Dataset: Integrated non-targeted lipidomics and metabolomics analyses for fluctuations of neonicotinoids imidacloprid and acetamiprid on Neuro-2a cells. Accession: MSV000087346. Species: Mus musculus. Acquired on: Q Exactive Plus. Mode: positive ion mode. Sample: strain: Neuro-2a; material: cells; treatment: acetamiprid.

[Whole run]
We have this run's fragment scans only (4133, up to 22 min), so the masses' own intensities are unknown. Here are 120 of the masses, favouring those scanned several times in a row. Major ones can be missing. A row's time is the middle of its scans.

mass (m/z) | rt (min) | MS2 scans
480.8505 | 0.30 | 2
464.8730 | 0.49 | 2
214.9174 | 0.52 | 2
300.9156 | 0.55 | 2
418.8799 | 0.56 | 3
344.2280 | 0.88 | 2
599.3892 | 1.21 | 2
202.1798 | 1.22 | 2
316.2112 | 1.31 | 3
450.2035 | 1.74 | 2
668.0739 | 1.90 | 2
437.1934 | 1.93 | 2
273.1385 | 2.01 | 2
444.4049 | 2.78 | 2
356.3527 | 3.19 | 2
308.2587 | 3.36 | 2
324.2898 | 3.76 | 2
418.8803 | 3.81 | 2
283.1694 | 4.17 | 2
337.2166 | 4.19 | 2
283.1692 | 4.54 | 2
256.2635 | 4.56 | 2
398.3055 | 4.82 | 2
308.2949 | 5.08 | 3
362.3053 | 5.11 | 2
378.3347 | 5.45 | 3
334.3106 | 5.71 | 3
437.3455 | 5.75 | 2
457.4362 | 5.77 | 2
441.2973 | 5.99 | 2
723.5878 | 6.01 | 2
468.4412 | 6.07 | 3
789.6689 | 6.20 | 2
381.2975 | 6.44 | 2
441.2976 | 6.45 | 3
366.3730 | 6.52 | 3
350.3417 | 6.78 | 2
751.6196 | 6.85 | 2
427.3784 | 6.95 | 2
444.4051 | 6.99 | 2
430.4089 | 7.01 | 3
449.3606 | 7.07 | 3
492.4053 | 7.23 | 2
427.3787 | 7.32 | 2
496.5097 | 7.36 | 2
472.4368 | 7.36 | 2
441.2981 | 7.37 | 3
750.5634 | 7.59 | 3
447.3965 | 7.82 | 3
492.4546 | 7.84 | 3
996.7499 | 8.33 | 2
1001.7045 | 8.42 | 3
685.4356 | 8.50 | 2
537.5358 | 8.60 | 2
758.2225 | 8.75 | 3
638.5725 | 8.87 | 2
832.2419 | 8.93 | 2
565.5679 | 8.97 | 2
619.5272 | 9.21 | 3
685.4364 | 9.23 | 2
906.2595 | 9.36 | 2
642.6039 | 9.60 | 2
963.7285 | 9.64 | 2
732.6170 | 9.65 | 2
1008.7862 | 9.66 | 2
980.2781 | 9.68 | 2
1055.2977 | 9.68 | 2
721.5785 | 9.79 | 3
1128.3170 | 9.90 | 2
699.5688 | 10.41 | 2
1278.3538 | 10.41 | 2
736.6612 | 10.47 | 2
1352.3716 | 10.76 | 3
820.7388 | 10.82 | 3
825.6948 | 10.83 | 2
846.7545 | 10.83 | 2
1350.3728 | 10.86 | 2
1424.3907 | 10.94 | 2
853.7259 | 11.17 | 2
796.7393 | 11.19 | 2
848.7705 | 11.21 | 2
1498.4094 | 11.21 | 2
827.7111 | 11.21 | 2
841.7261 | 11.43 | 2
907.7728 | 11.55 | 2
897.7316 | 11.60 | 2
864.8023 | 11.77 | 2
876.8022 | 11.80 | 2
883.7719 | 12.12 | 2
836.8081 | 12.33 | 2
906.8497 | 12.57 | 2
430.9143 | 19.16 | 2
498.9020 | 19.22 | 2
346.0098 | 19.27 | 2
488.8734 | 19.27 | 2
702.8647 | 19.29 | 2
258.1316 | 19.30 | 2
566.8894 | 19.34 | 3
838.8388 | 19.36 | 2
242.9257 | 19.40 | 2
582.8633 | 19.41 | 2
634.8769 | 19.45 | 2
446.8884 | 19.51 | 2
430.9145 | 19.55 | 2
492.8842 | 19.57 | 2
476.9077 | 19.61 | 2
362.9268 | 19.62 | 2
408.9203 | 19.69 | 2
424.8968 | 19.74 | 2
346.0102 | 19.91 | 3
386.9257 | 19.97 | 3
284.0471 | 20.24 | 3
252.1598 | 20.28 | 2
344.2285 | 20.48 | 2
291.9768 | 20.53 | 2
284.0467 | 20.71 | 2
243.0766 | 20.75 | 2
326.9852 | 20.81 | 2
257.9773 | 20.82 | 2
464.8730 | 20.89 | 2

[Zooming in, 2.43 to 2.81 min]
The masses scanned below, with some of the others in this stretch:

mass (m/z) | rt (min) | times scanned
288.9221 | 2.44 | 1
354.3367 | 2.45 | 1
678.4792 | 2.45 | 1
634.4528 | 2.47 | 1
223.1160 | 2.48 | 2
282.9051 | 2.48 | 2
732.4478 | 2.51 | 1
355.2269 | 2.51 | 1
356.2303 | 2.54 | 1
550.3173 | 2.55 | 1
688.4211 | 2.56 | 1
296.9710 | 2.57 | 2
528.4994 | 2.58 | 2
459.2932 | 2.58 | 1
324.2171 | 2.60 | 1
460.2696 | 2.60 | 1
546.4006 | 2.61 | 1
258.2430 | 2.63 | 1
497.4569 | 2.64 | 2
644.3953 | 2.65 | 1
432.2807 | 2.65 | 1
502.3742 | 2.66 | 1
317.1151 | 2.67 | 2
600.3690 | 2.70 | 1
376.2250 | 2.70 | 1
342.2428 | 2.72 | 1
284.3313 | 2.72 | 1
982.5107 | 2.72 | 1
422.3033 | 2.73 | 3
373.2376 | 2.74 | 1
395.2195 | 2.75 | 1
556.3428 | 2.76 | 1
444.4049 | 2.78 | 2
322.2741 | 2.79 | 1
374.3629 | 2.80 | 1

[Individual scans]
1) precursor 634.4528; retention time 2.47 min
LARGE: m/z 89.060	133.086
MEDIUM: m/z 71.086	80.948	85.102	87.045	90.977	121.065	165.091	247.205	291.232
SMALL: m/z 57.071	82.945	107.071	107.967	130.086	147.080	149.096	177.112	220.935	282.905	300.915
Formula C33H60O10, ion [M+NH4]+. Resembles Nonoxynol-9 (C(COCCOCCOCCOCCOCCOCCOc1ccc(CCCCCCCCC)cc1)OCCOCCO) but not peak for peak; possibly an isomer. Class: Benzenoids / Phenol ethers.

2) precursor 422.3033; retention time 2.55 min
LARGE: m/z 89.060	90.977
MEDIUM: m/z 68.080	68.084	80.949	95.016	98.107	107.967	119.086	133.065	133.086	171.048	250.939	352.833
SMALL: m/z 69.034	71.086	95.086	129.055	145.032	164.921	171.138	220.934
Ion formula probably C23H45KNO3+. Another ion of the same compound would help confirm this. Much of the strong signal is not assigned to this ion.

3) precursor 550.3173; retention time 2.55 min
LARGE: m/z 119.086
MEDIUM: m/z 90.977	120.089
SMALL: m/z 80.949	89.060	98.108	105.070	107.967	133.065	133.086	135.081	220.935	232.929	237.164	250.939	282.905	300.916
Fragments with one fitting formula: 135.081 C9H11O+, 119.086 C9H11+, 105.070 C8H9+, 89.060 C4H9O2+.

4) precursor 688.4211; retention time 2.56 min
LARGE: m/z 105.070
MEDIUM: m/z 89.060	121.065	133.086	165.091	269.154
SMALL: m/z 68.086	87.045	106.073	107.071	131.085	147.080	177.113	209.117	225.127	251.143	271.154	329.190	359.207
Fragments with one fitting formula: 121.065 C8H9O+, 105.070 C8H9+, 89.060 C4H9O2+, 87.045 C4H7O2+.

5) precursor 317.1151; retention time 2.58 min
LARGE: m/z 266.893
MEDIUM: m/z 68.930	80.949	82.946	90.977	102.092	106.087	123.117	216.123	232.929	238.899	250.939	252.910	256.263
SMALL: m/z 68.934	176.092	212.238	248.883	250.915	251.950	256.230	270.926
Fragments with one fitting formula: 106.087 C4H12NO2+, 102.092 C5H12NO+.

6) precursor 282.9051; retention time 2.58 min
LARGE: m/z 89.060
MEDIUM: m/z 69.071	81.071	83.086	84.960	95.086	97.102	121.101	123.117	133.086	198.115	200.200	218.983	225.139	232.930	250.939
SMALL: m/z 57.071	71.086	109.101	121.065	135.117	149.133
Fragments with one fitting formula: 81.071 C6H9+, 71.086 C5H11+, 69.071 C5H9+.

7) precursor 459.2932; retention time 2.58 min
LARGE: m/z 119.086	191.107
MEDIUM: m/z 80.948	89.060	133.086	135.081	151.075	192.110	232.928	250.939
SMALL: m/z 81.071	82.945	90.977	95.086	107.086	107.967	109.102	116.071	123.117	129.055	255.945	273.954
Fragments with one fitting formula: 119.086 C9H11+, 109.102 C8H13+, 89.060 C4H9O2+.

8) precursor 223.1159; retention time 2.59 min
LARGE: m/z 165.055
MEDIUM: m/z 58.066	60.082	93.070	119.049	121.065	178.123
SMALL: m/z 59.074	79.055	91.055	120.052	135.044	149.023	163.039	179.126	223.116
Composition C12H16NO3+; not identified further. What was isolated is the M+1 isotope of that ion.

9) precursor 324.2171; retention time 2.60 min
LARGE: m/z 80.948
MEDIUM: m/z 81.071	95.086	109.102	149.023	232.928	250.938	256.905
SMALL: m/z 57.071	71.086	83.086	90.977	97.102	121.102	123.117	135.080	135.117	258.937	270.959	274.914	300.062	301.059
Ion formula probably C18H30NO4+. Much of the strong signal is not assigned to this ion.

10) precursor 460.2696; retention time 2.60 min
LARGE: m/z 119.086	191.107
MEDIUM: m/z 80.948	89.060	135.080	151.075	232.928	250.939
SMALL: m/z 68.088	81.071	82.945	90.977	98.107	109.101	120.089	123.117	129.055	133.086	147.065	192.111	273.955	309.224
Ion formula probably C27H34N5O2+. A better scan would help confirm this.

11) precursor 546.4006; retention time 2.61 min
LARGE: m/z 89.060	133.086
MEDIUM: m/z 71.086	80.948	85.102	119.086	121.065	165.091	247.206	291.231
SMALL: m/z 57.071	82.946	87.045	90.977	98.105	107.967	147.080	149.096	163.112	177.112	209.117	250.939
Ion C29H56NO8+, likely [M+NH4]+ of C29H52O8; structure open. Class: Phenol ethers.
Chance of each structure for C29H52O8 [M+NH4]+: CCCCCCCCCc1ccc(OCCOCCOCCOCCOCCOCCOCCO)cc1: 0.49; CCCCCCC(C)(C)c1ccc(OCCOCCOCCOCCOCCOCCOCCO)cc1: 0.06; CCC(C)CCC(CC)c1ccc(OCCOCCOCCOCCOCCOCCOCCO)cc1: 0.05; CC(C)CCCCCCc1ccc(OCCOCCOCCOCCOCCOCCOCCO)cc1: 0.03; none of these: 0.37

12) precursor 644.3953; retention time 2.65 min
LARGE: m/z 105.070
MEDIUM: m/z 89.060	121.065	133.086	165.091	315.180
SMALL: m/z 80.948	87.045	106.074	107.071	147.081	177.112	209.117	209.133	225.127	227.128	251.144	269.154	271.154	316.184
Fragments with one fitting formula: 121.065 C8H9O+, 105.070 C8H9+, 89.060 C4H9O2+.

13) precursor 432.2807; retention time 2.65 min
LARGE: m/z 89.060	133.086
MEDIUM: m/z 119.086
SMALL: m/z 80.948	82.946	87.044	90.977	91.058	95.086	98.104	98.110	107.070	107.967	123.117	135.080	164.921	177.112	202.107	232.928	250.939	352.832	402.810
Likely Nonaethylene glycol, OCCOCCOCCOCCOCCOCCOCCOCCOCCO or a close isomer (C18H38O10, [M+NH4]+). Class: Organooxygen compounds.
Chance of each structure for C18H38O10 [M+NH4]+: Nonaethylene glycol, OCCOCCOCCOCCOCCOCCOCCOCCOCCO: 0.40; none of these: 0.60

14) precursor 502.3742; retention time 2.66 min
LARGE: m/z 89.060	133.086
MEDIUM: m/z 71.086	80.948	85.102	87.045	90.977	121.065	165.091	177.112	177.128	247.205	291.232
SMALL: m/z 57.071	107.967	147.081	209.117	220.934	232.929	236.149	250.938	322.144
[M+NH4]+ of C27H48O7; best candidate, uncertain: CCCCCCCCCc1ccc(OCCOCCOCCOCCOCCOCCO)cc1.
Chance of each structure for C27H48O7 [M+NH4]+: CCCCCCCCCc1ccc(OCCOCCOCCOCCOCCOCCO)cc1: 0.56; CCCCCCCCCc1ccccc1OCCOCCOCCOCCOCCOCCO: 0.03; none of these: 0.41

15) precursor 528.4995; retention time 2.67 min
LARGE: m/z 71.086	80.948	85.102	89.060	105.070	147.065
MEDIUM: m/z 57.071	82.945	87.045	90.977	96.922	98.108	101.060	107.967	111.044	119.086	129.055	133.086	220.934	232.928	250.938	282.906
Ion formula probably C32H66NO4+. Another ion of the same compound would help confirm this.

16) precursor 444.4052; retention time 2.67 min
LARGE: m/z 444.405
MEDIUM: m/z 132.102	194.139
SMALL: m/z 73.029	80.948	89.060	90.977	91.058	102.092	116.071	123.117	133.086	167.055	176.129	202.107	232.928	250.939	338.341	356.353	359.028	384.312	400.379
Ion formula probably C26H54NO4+.
Chance of each structure for C26H54NO4 [M]+: CCCCCCCCC=CCCCCCCCC[N+](CCO)(CCO)CCOCCO (in silico): 0.15; none of these: 0.85

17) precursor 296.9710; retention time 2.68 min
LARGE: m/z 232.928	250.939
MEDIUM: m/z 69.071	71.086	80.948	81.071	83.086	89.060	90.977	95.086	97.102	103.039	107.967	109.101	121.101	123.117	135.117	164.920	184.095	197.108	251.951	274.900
Precursor loses CH3NO to 251.951. Fragments with one fitting formula: 95.086 C7H11+, 83.086 C6H11+, 81.071 C6H9+, 71.086 C5H11+, 69.071 C5H9+.

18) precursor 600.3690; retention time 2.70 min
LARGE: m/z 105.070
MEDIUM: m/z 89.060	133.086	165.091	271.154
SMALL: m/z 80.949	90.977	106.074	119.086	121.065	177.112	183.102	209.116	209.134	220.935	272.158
Fragments with one fitting formula: 121.065 C8H9O+, 119.086 C9H11+, 105.070 C8H9+, 89.060 C4H9O2+.

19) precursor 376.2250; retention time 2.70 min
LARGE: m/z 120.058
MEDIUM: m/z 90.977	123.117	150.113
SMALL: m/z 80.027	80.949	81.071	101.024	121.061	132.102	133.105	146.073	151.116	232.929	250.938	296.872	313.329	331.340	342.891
Tentative formulas, best first: C18H35NO5P+ 0.49. Fragments with one fitting formula: 150.113 C6H16NO3+.

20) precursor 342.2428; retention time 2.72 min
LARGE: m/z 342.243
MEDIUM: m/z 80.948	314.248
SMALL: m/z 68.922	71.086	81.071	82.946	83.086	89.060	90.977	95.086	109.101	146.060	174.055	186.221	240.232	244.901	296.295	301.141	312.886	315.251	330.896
[M+H]+ of C22H31NO2; a weak lead is 4-(dodecylamino)naphthalene-1,2-dione, CCCCCCCCCCCCNC1=CC(=O)C(=O)c2ccccc21 or something close to it.

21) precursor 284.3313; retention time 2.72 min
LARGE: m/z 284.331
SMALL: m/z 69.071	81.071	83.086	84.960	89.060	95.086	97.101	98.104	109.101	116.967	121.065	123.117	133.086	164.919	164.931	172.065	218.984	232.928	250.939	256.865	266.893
Ion formula probably C19H42N+. This spectrum alone may not be enough to confirm it.

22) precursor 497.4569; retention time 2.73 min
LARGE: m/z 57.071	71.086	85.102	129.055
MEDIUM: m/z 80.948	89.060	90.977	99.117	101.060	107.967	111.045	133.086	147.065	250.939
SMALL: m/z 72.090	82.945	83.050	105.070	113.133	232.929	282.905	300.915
Fragments with one fitting formula: 129.055 C6H9O3+, 101.060 C5H9O2+, 85.102 C6H13+, 71.086 C5H11+, 57.071 C4H9+.

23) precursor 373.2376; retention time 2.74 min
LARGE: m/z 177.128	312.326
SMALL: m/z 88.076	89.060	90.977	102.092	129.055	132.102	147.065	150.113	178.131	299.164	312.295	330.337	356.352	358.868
Fragments with one fitting formula: 150.113 C6H16NO3+, 88.076 C4H10NO+.

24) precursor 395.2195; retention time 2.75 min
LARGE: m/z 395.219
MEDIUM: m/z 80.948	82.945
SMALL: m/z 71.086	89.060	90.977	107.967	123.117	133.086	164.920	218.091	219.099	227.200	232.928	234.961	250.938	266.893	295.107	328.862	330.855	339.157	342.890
Precursor loses C4H8 to 339.157. Fragments with one fitting formula: 133.086 C6H13O3+, 89.060 C4H9O2+, 71.086 C5H11+.

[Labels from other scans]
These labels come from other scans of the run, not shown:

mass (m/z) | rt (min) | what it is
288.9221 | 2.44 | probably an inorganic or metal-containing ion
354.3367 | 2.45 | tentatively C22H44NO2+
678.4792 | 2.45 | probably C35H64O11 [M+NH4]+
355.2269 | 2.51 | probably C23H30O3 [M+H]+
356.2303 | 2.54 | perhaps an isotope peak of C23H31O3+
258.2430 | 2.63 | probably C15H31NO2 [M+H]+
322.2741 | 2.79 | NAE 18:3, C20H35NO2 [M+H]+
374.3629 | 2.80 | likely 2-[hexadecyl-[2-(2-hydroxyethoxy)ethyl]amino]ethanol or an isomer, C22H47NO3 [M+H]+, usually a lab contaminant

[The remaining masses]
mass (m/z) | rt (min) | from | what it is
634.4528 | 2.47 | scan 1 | tentatively Nonoxynol-9 or an isomer, C33H60O10 [M+NH4]+, usually a lab contaminant
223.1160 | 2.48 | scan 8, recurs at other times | perhaps an isotope peak of C12H16NO3+ (perhaps background, or a peak's tail)
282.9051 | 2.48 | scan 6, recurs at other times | unknown (perhaps background, or a peak's tail)
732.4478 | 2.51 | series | probably an ethoxylated polymer, one of a series 44.026 Da apart in neutral mass
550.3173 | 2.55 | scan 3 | unknown
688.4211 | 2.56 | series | probably an ethoxylated polymer, one of a series 44.026 Da apart in neutral mass
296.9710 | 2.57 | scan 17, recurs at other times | unknown (perhaps background, or a peak's tail)
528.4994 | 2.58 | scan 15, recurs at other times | tentatively C32H66NO4+ (perhaps background, or a peak's tail)
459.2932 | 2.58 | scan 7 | unknown
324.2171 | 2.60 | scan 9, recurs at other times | tentatively C18H30NO4+ (the spectrum may be mixed) (perhaps background, or a peak's tail)
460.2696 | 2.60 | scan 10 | tentatively C27H34N5O2+
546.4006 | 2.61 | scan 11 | probably C29H52O8 [M+NH4]+
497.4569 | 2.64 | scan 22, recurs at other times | unknown (perhaps background, or a peak's tail)
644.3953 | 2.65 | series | probably an ethoxylated polymer, one of a series 44.026 Da apart in neutral mass
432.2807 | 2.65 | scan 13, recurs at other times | likely Nonaethylene glycol or an isomer, C18H38O10 [M+NH4]+, usually a lab contaminant (perhaps background, or a peak's tail)
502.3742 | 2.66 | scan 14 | tentatively CCCCCCCCCc1ccc(OCCOCCOCCOCCOCCOCCO)cc1, C27H48O7 [M+NH4]+, usually a lab contaminant
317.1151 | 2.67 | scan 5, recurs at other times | unknown (perhaps background, or a peak's tail)
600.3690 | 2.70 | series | probably an ethoxylated polymer, one of a series 44.026 Da apart in neutral mass
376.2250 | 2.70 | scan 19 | unknown
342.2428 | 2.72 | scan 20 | tentatively 4-(dodecylamino)naphthalene-1,2-dione or an isomer, C22H31NO2 [M+H]+
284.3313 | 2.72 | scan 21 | tentatively C19H42N+
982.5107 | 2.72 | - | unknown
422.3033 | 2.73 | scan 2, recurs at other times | tentatively C23H45KNO3+ (the spectrum may be mixed) (perhaps background, or a peak's tail)
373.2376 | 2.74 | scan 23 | unknown
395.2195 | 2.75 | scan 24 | unknown
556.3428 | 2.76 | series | probably an ethoxylated polymer, one of a series 44.026 Da apart in neutral mass
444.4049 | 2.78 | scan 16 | tentatively C26H54NO4+